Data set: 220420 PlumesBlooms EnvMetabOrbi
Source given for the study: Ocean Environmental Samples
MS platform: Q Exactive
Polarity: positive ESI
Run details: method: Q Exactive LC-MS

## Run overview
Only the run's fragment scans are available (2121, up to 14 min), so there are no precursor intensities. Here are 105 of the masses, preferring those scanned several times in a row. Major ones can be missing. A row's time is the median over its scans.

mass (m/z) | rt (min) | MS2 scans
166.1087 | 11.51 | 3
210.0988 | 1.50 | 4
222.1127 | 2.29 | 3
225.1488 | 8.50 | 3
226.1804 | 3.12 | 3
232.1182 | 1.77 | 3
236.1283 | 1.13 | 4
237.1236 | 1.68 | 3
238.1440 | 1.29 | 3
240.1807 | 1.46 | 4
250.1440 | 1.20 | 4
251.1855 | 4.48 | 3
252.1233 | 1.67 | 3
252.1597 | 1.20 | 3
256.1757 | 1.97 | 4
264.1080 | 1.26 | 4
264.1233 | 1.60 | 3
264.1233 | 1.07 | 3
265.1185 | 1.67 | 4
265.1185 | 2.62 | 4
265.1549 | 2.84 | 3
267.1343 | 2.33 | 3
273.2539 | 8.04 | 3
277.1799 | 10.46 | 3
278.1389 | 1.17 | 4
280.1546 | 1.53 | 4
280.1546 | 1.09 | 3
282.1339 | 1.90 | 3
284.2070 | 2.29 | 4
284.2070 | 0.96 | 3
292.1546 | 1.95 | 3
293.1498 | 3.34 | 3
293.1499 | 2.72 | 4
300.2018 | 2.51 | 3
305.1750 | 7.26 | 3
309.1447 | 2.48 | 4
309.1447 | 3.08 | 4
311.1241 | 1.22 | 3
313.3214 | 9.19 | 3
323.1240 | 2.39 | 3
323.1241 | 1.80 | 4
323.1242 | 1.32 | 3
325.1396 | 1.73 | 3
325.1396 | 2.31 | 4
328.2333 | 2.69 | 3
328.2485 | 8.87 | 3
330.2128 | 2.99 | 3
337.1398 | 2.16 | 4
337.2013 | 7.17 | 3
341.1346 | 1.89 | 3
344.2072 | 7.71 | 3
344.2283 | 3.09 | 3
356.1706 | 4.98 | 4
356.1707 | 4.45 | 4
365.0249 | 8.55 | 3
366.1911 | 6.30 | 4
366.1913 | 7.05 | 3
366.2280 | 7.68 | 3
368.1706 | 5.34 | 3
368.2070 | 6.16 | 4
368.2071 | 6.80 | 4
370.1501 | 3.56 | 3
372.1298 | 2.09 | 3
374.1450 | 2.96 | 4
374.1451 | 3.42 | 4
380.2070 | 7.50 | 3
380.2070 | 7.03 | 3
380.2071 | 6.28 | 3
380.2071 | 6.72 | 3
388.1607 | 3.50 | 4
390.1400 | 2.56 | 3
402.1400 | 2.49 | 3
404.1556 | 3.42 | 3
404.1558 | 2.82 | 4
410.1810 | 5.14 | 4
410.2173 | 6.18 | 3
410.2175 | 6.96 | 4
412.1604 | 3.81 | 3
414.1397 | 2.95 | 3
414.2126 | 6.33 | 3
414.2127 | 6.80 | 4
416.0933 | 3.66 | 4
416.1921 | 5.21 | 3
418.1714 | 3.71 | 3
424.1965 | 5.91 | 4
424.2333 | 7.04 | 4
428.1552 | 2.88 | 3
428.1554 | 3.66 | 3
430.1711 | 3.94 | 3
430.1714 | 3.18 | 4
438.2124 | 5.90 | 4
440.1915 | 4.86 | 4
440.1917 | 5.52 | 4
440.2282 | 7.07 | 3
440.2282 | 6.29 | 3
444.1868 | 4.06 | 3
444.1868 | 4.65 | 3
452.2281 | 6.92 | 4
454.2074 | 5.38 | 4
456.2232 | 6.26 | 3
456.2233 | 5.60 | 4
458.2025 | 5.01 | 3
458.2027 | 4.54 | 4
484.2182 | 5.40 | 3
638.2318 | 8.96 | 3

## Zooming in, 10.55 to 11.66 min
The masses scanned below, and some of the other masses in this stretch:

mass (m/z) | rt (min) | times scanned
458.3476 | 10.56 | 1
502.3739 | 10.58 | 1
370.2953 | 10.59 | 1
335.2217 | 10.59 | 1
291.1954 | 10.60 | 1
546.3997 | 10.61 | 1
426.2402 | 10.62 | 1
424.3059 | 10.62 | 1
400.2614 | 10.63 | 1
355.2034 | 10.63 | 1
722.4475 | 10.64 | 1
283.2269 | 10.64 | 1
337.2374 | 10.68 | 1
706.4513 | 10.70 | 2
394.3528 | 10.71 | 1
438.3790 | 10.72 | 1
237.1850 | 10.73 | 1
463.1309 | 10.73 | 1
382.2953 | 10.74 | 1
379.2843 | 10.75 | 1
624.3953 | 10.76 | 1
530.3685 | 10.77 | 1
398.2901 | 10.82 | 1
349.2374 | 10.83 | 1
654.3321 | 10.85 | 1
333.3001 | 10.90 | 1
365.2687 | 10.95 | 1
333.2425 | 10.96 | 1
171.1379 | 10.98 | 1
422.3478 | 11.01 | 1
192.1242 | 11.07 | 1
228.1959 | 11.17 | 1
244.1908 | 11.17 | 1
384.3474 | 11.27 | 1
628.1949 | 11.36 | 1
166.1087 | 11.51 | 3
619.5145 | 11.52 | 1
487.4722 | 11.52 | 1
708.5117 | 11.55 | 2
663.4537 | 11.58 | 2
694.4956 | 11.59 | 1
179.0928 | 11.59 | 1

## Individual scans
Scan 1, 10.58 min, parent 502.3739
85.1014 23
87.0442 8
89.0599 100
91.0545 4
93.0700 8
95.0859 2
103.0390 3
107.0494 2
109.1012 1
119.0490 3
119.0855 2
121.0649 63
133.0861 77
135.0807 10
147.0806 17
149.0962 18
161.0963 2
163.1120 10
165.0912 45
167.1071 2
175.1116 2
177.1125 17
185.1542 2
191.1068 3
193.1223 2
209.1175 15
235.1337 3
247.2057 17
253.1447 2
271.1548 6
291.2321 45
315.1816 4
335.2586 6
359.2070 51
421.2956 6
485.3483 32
C27H52NO7+; most likely C27H48O7 as [M+NH4]+. No structure assigned. Class: Benzene and substituted derivatives.
Fragment ions:
485.3483: C27H49O7+
421.2956: C25H41O5+
359.2070: C18H31O7+
315.1816: C16H27O6+
271.1548: C14H23O5+
247.2057: C17H27O+
209.1175: C12H17O3+
165.0912: C10H13O2+
163.1120: C11H15O+
149.0962: C10H13O+
147.0806: C10H11O+
135.0807: C9H11O+
121.0649: C8H9O+
93.0700: C7H9+
87.0442: C4H7O2+
85.1014: C6H13+
Structure candidates for C27H48O7 [M+NH4]+, most likely first:
CCCCCCC(C)(C)c1ccc(OCCOCCOCCOCCOCCOCCO)cc1: 0.21
CCCCCCCCCc1ccc(OCCOCCOCCOCCOCCOCCO)cc1: 0.14
something else: 0.65

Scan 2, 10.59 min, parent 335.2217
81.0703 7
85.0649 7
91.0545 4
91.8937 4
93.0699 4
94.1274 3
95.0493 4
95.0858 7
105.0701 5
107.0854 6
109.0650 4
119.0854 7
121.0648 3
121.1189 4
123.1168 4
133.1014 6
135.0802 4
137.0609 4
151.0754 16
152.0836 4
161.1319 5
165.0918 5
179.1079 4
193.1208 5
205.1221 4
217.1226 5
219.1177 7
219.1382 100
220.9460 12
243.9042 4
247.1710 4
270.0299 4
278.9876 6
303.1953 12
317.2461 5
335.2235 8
C20H31O4+; most likely C20H30O4 as [M+H]+. No structure assigned.
Fragment ions:
335.2235: C20H31O4+ (precursor)
303.1953: C19H27O3+
219.1382: C14H19O2+
219.1177: C17H15+
217.1226: C14H17O2+
205.1221: C13H17O2+
179.1079: C11H15O2+
165.0918: C10H13O2+
161.1319: C12H17+
151.0754: C9H11O2+
137.0609: C8H9O2+
135.0802: C9H11O+
133.1014: C10H13+
119.0854: C9H11+
109.0650: C7H9O+
107.0854: C8H11+
105.0701: C8H9+
95.0858: C7H11+
95.0493: C6H7O+
93.0699: C7H9+
85.0649: C5H9O+
81.0703: C6H9+

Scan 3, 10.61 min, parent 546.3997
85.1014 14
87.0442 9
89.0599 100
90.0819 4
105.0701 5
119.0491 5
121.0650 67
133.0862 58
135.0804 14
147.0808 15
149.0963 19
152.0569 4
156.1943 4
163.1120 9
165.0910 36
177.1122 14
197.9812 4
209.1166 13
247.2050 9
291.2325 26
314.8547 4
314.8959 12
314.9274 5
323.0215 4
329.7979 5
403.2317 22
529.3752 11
Tentatively CCCCCCCCCc1ccc(OCCOCCOCCOCCOCCOCCOCCO)cc1 or a related isomer (C29H52O8, [M+NH4]+). Class: Benzene and substituted derivatives.
Fragment ions:
529.3752: C29H53O8+
291.2325: C19H31O2+
209.1166: C12H17O3+
165.0910: C10H13O2+
163.1120: C11H15O+
149.0963: C10H13O+
147.0808: C10H11O+
135.0804: C9H11O+
121.0650: C8H9O+
119.0491: C8H7O+
105.0701: C8H9+
87.0442: C4H7O2+
85.1014: C6H13+
Structure candidates for C29H52O8 [M+NH4]+, most likely first:
CCCCCCCCCc1ccc(OCCOCCOCCOCCOCCOCCOCCO)cc1: 0.22
CCCCCCC(C)(C)c1ccc(OCCOCCOCCOCCOCCOCCOCCO)cc1: 0.18
something else: 0.60

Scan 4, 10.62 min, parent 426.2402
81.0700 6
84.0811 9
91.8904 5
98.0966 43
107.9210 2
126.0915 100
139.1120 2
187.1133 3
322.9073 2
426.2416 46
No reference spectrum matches. Ranked ion formulas (unconfirmed): C22H37NO5P+ 0.55. Top candidate: [M+H]+ of C22H36NO5P. Assuming C22H37NO5P+: fragments: 126.0915 C7H12NO+, 98.0966 C6H12N+, 84.0811 C5H10N+, 81.0700 C6H9+.

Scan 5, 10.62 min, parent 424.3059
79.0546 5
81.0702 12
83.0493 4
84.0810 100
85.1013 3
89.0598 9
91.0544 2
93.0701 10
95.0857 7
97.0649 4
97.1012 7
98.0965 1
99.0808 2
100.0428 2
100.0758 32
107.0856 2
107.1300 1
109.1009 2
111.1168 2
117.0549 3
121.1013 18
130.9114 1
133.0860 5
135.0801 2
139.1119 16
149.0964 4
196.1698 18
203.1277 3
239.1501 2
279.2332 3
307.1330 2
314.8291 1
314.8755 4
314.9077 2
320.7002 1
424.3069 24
Best ion formula, uncertain: C24H42NO5+.
Fragment ions:
424.3069: C24H42NO5+ (precursor)
196.1698: C12H22NO+
139.1119: C9H15O+
121.1013: C9H13+
100.0758: C5H10NO+
97.1012: C7H13+
97.0649: C6H9O+
95.0857: C7H11+
93.0701: C7H9+
84.0810: C5H10N+
81.0702: C6H9+
79.0546: C6H7+

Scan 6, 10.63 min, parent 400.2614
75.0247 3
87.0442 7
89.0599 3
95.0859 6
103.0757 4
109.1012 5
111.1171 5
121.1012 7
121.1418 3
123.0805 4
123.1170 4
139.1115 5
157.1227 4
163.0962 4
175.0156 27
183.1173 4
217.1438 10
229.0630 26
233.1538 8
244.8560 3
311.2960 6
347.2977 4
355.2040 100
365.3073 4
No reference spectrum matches. Ranked ion formulas (unconfirmed): C21H39NO4P+ 0.72. Assuming C21H39NO4P+: assigned product ions: 355.2040 C19H32O4P+, 229.0630 C10H14O4P+, 175.0156 C6H8O4P+, 139.1115 C9H15O+, 123.1170 C9H15+, 123.0805 C8H11O+, 121.1012 C9H13+, 111.1171 C8H15+, 109.1012 C8H13+, 95.0859 C7H11+. Neutral losses: C2H7N to 355.2040.

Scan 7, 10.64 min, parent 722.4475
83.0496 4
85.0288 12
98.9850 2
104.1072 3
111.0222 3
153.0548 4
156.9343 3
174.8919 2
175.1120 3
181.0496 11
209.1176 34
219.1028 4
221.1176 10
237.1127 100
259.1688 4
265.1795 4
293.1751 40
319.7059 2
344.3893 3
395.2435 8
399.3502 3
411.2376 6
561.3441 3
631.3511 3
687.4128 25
Best ion formula, uncertain: C39H64NO11+.
Fragment ions:
687.4128: C39H59O10+
411.2376: C22H35O7+
395.2435: C22H35O6+
293.1751: C17H25O4+
259.1688: C17H23O2+
237.1127: C13H17O4+
221.1176: C13H17O3+
219.1028: C13H15O3+
209.1176: C12H17O3+
181.0496: C9H9O4+
85.0288: C4H5O2+

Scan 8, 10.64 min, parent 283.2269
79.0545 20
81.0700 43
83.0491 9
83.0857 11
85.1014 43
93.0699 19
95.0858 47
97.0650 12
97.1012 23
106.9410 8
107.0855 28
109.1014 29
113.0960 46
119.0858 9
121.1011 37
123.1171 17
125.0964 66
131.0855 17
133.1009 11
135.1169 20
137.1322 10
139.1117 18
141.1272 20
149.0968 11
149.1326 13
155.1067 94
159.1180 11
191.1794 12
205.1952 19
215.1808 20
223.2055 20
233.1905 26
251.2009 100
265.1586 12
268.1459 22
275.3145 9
A weak lead: FA 16:2;O methyl ester, C17H30O3, [M+H]+.
Fragment ions:
251.2009: C16H27O2+
233.1905: C16H25O+
223.2055: C15H27O+
205.1952: C15H25+
191.1794: C14H23+
155.1067: C9H15O2+
149.1326: C11H17+
149.0968: C10H13O+
141.1272: C9H17O+
139.1117: C9H15O+
137.1322: C10H17+
135.1169: C10H15+
133.1009: C10H13+
131.0855: C10H11+
125.0964: C8H13O+
123.1171: C9H15+
121.1011: C9H13+
119.0858: C9H11+
113.0960: C7H13O+
109.1014: C8H13+
107.0855: C8H11+
97.1012: C7H13+
97.0650: C6H9O+
95.0858: C7H11+
93.0699: C7H9+
85.1014: C6H13+
83.0857: C6H11+
83.0491: C5H7O+
81.0700: C6H9+
79.0545: C6H7+

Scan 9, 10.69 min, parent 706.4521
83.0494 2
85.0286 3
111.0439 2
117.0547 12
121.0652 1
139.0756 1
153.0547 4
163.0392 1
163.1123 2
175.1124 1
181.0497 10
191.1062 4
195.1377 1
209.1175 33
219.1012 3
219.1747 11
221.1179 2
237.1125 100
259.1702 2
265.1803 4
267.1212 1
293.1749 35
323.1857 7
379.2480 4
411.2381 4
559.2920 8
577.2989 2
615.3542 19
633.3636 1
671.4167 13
Best ion formula, uncertain: C39H64NO10+.
Fragment ions:
671.4167: C39H59O9+
379.2480: C22H35O5+
323.1857: C18H27O5+
293.1749: C17H25O4+
237.1125: C13H17O4+
219.1747: C15H23O+
209.1175: C12H17O3+
181.0497: C9H9O4+
117.0547: C5H9O3+

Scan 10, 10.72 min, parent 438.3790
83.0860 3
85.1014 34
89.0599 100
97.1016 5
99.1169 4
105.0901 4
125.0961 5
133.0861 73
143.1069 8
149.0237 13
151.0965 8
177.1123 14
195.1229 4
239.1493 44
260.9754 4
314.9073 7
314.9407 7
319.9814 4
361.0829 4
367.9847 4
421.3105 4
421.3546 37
C23H52NO6+; most likely C23H48O6 as [M+NH4]+. No structure assigned. Class: Organooxygen compounds.
Fragment ions:
239.1493: C10H23O6+
151.0965: C6H15O4+
143.1069: C8H15O2+
125.0961: C8H13O+
99.1169: C7H15+
97.1016: C7H13+
85.1014: C6H13+

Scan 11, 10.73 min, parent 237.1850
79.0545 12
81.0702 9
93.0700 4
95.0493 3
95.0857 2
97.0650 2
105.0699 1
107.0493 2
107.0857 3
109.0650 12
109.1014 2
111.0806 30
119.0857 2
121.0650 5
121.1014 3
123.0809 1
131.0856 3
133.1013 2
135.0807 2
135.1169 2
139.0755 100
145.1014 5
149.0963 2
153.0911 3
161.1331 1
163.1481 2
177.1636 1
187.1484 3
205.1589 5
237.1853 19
Ion formula C15H25O2+; adduct and structure open.
Fragment ions:
237.1853: C15H25O2+ (precursor)
205.1589: C14H21O+
139.0755: C8H11O2+
121.0650: C8H9O+
111.0806: C7H11O+
109.0650: C7H9O+
81.0702: C6H9+
79.0545: C6H7+

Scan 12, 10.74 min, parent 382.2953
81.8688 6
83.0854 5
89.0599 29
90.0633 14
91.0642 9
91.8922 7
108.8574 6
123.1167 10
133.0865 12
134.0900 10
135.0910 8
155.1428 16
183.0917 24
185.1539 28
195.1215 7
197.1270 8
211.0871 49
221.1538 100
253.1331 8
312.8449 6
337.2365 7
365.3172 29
C22H40NO4+; most likely C22H36O4 as [M+NH4]+. No structure assigned.
Fragment ions:
221.1538: C14H21O2+
185.1539: C11H21O2+
155.1428: C10H19O+
123.1167: C9H15+
83.0854: C6H11+

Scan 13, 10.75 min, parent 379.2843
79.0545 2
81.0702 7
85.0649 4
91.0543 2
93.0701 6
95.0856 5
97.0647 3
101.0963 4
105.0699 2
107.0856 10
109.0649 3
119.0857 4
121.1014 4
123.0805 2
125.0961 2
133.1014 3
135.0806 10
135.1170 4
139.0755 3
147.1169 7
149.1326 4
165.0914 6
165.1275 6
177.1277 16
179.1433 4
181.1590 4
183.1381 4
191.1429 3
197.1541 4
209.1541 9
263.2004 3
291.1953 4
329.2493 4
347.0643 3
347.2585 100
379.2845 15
Ion formula C23H39O4+; adduct and structure open.
Fragment ions:
379.2845: C23H39O4+ (precursor)
347.2585: C22H35O3+
291.1953: C18H27O3+
209.1541: C13H21O2+
183.1381: C11H19O2+
177.1277: C12H17O+
165.1275: C11H17O+
165.0914: C10H13O2+
149.1326: C11H17+
147.1169: C11H15+
135.1170: C10H15+
135.0806: C9H11O+
121.1014: C9H13+
107.0856: C8H11+
101.0963: C6H13O+
95.0856: C7H11+
93.0701: C7H9+
81.0702: C6H9+

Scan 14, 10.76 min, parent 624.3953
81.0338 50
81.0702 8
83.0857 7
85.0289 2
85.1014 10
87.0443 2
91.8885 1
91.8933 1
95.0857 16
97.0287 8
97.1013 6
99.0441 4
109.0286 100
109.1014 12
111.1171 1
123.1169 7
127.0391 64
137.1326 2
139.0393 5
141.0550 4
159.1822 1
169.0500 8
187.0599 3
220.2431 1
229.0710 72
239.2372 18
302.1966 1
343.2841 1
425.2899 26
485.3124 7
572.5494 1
Tentatively CCCCCCCCCCCCCCCC(=O)OC1C(O)C(COC(C)=O)OC(OCC(O)C(O)CO)C1OC(C)=O or a related isomer (C30H54O12, [M+NH4]+). Class: Saccharolipids.
Fragment ions:
239.2372: C16H31O+
229.0710: C10H13O6+
169.0500: C8H9O4+
139.0393: C7H7O3+
127.0391: C6H7O3+
123.1169: C9H15+
109.1014: C8H13+
109.0286: C6H5O2+
97.1013: C7H13+
97.0287: C5H5O2+
95.0857: C7H11+
85.1014: C6H13+
83.0857: C6H11+
81.0702: C6H9+
81.0338: C5H5O+
Structure candidates for C30H54O12 [M+NH4]+, most likely first:
CCCCCCCCCCCCCCCC(=O)OC1C(O)C(COC(C)=O)OC(OCC(O)C(O)CO)C1OC(C)=O: 0.09
CCCCCCCCCCCCCCCC(=O)OC1C(OC(C)=O)C(CO)OC(OCC(O)C(O)CO)C1OC(C)=O (in silico): 0.03
something else: 0.88

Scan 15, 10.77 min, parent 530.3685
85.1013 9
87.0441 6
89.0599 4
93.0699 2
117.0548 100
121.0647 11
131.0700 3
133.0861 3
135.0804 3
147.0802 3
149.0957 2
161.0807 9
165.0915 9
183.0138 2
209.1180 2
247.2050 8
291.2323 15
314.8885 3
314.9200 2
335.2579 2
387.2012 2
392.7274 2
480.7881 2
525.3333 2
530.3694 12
Tentatively CCCCCCCCCc1ccc(OCCOCCOCCOCCOCCOCC(=O)OC)cc1 or a related isomer (C28H48O8, [M+NH4]+).
Fragment ions:
530.3694: C28H52NO8+ (precursor)
291.2323: C19H31O2+
165.0915: C10H13O2+
161.0807: C7H13O4+
121.0647: C8H9O+
117.0548: C5H9O3+
87.0441: C4H7O2+
85.1013: C6H13+
Structure candidates for C28H48O8 [M+NH4]+, most likely first:
CCCCCCCCCc1ccc(OCCOCCOCCOCCOCCOCC(=O)OC)cc1: 0.27
CCCCCCC(C)(C)c1ccc(OCCOCCOCCOCCOCCOCC(=O)OC)cc1 (in silico): 0.09
something else: 0.64

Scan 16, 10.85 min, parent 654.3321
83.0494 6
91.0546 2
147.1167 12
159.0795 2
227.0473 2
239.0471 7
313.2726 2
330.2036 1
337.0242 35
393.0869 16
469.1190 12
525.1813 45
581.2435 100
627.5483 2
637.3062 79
[M+NH4]+ of C33H50O8P2; best candidate, uncertain: CC(C)(C)c1ccc(OP2(=O)OCC3(CO2)COP(=O)(Oc2ccc(C(C)(C)C)cc2C(C)(C)C)OC3)c(C(C)(C)C)c1. Class: Organic phosphoric acids and derivatives.
Fragment ions:
637.3062: C33H51O8P2+
581.2435: C29H43O8P2+
525.1813: C25H35O8P2+
469.1190: C21H27O8P2+
393.0869: C15H23O8P2+
337.0242: C11H15O8P2+
239.0471: C11H12O4P+
147.1167: C11H15+
83.0494: C5H7O+
Structure candidates for C33H50O8P2 [M+NH4]+, most likely first:
CC(C)(C)c1ccc(OP2(=O)OCC3(CO2)COP(=O)(Oc2ccc(C(C)(C)C)cc2C(C)(C)C)OC3)c(C(C)(C)C)c1: 0.66
something else: 0.34

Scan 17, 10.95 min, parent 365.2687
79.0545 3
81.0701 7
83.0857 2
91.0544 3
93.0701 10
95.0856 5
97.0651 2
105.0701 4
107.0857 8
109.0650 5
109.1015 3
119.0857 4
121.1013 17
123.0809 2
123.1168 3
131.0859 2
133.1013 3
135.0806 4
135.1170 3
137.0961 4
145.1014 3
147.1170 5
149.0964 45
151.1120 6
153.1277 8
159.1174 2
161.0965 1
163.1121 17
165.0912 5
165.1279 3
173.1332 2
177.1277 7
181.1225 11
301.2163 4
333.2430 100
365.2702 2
Ion formula C22H37O4+; adduct and structure open.
Fragment ions:
365.2702: C22H37O4+ (precursor)
333.2430: C21H33O3+
301.2163: C20H29O2+
181.1225: C11H17O2+
177.1277: C12H17O+
165.0912: C10H13O2+
163.1121: C11H15O+
153.1277: C10H17O+
151.1120: C10H15O+
149.0964: C10H13O+
147.1170: C11H15+
137.0961: C9H13O+
135.0806: C9H11O+
121.1013: C9H13+
119.0857: C9H11+
109.0650: C7H9O+
107.0857: C8H11+
105.0701: C8H9+
95.0856: C7H11+
93.0701: C7H9+
81.0701: C6H9+

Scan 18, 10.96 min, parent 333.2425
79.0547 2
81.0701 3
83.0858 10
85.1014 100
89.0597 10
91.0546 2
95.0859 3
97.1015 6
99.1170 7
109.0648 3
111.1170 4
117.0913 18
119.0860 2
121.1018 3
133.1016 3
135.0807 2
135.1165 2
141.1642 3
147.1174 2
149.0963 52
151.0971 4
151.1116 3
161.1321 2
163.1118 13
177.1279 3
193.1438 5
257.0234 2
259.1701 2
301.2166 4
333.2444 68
Ion formula C21H33O3+; adduct and structure open.
Fragment ions:
333.2444: C21H33O3+ (precursor)
301.2166: C20H29O2+
163.1118: C11H15O+
149.0963: C10H13O+
117.0913: C6H13O2+
99.1170: C7H15+
97.1015: C7H13+
85.1014: C6H13+
83.0858: C6H11+

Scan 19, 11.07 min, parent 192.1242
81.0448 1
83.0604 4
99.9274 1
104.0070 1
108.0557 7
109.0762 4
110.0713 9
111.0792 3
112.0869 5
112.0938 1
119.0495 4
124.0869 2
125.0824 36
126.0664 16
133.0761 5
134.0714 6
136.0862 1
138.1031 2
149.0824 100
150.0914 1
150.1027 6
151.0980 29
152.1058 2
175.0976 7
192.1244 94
Ion formula C9H14N5+; adduct and structure open.
Fragment ions:
192.1244: C9H14N5+ (precursor)
175.0976: C9H11N4+
151.0980: C7H11N4+
150.1027: C8H12N3+
149.0824: C7H9N4+
134.0714: C7H8N3+
133.0761: C8H9N2+
125.0824: C5H9N4+
112.0869: C5H10N3+
110.0713: C5H8N3+
109.0762: C6H9N2+
108.0557: C5H6N3+

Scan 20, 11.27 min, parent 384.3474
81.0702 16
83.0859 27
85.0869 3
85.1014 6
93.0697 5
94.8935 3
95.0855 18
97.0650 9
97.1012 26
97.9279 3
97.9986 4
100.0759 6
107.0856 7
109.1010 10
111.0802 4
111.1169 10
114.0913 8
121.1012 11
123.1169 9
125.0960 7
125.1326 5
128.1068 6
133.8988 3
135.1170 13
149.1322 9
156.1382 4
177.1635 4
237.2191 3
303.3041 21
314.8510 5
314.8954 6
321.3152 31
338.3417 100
C23H46NO3+; most likely C23H45NO3 as [M+H]+. No structure assigned.
Fragment ions:
338.3417: C22H44NO+
321.3152: C22H41O+
303.3041: C22H39+
177.1635: C13H21+
156.1382: C9H18NO+
149.1322: C11H17+
135.1170: C10H15+
128.1068: C7H14NO+
125.1326: C9H17+
125.0960: C8H13O+
123.1169: C9H15+
121.1012: C9H13+
114.0913: C6H12NO+
111.1169: C8H15+
111.0802: C7H11O+
109.1010: C8H13+
107.0856: C8H11+
100.0759: C5H10NO+
97.1012: C7H13+
97.0650: C6H9O+
95.0855: C7H11+
93.0697: C7H9+
85.1014: C6H13+
83.0859: C6H11+
81.0702: C6H9+
Structure candidates for C23H45NO3 [M+H]+, most likely first:
23-amino-23-oxotricosanoic acid, NC(=O)CCCCCCCCCCCCCCCCCCCCCC(=O)O: 0.14
something else: 0.86

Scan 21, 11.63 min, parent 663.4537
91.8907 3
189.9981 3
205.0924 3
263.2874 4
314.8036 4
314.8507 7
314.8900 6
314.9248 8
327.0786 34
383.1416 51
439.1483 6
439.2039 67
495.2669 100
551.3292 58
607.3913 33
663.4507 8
Likely Tris(2,4-di-tert-butylphenyl)phosphate, CC(C)(C)c1ccc(OP(=O)(Oc2ccc(C(C)(C)C)cc2C(C)(C)C)Oc2ccc(C(C)(C)C)cc2C(C)(C)C)c(C(C)(C)C)c1 (C42H63O4P, [M+H]+). Class: Organic phosphoric acids and derivatives.
Fragment ions:
663.4507: C42H64O4P+ (precursor)
607.3913: C38H56O4P+
551.3292: C34H48O4P+
495.2669: C30H40O4P+
439.2039: C26H32O4P+
383.1416: C22H24O4P+
327.0786: C18H16O4P+
Structure candidates for C42H63O4P [M+H]+, most likely first:
Tris(2,4-di-tert-butylphenyl)phosphate, CC(C)(C)c1ccc(OP(=O)(Oc2ccc(C(C)(C)C)cc2C(C)(C)C)Oc2ccc(C(C)(C)C)cc2C(C)(C)C)c(C(C)(C)C)c1: 0.76
tris(3,5-ditert-butylphenyl) phosphate, CC(C)(C)c1cc(OP(=O)(Oc2cc(C(C)(C)C)cc(C(C)(C)C)c2)Oc2cc(C(C)(C)C)cc(C(C)(C)C)c2)cc(C(C)(C)C)c1: 0.04
something else: 0.20

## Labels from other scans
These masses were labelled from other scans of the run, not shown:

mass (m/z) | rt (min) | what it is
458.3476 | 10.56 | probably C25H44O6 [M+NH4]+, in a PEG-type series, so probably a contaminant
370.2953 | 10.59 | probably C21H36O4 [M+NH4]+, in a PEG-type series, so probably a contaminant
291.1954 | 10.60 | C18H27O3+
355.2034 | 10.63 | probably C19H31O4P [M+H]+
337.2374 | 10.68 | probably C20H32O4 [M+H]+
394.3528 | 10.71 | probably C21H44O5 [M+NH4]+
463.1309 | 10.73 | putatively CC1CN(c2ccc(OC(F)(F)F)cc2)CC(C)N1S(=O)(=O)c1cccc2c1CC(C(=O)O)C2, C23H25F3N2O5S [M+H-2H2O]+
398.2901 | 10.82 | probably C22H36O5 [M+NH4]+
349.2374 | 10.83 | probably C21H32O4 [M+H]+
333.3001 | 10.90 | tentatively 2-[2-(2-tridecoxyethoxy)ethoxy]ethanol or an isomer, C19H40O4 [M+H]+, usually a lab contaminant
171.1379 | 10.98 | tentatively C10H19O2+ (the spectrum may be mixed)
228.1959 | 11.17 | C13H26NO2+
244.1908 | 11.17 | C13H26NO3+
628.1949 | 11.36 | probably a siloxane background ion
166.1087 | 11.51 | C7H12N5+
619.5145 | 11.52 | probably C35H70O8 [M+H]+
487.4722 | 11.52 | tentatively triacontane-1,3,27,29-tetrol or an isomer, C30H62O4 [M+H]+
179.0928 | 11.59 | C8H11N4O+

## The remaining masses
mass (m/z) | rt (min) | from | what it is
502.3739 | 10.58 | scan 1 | probably C27H48O7 [M+NH4]+, in a PEG-type series, so probably a contaminant
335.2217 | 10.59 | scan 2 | probably C20H30O4 [M+H]+
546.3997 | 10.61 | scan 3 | tentatively CCCCCCCCCc1ccc(OCCOCCOCCOCCOCCOCCOCCO)cc1 or an isomer, C29H52O8 [M+NH4]+, usually a lab contaminant
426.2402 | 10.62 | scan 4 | unassigned
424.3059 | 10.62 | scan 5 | tentatively C24H42NO5+
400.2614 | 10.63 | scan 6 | unassigned
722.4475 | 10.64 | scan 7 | tentatively C39H64NO11+
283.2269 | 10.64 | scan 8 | tentatively FA 16:2;O methyl ester, C17H30O3 [M+H]+
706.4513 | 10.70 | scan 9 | tentatively C39H64NO10+
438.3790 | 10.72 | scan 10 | probably C23H48O6 [M+NH4]+
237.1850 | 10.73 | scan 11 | C15H25O2+
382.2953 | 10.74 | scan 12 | probably C22H36O4 [M+NH4]+
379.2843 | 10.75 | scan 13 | C23H39O4+
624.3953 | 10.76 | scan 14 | tentatively CCCCCCCCCCCCCCCC(=O)OC1C(O)C(COC(C)=O)OC(OCC(O)C(O)CO)C1OC(C)=O or an isomer, C30H54O12 [M+NH4]+
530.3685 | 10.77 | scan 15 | tentatively CCCCCCCCCc1ccc(OCCOCCOCCOCCOCCOCC(=O)OC)cc1 or an isomer, C28H48O8 [M+NH4]+, usually a lab contaminant
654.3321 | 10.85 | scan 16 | tentatively CC(C)(C)c1ccc(OP2(=O)OCC3(CO2)COP(=O)(Oc2ccc(C(C)(C)C)cc2C(C)(C)C)OC3)c(C(C)(C)C)c1, C33H50O8P2 [M+NH4]+, usually a lab contaminant
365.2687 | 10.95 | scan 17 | C22H37O4+
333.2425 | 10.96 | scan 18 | C21H33O3+
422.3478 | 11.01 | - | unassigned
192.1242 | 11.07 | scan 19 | C9H14N5+
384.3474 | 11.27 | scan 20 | probably C23H45NO3 [M+H]+
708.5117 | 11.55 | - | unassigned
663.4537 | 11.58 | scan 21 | likely Tris(2,4-di-tert-butylphenyl)phosphate, C42H63O4P [M+H]+, usually a lab contaminant
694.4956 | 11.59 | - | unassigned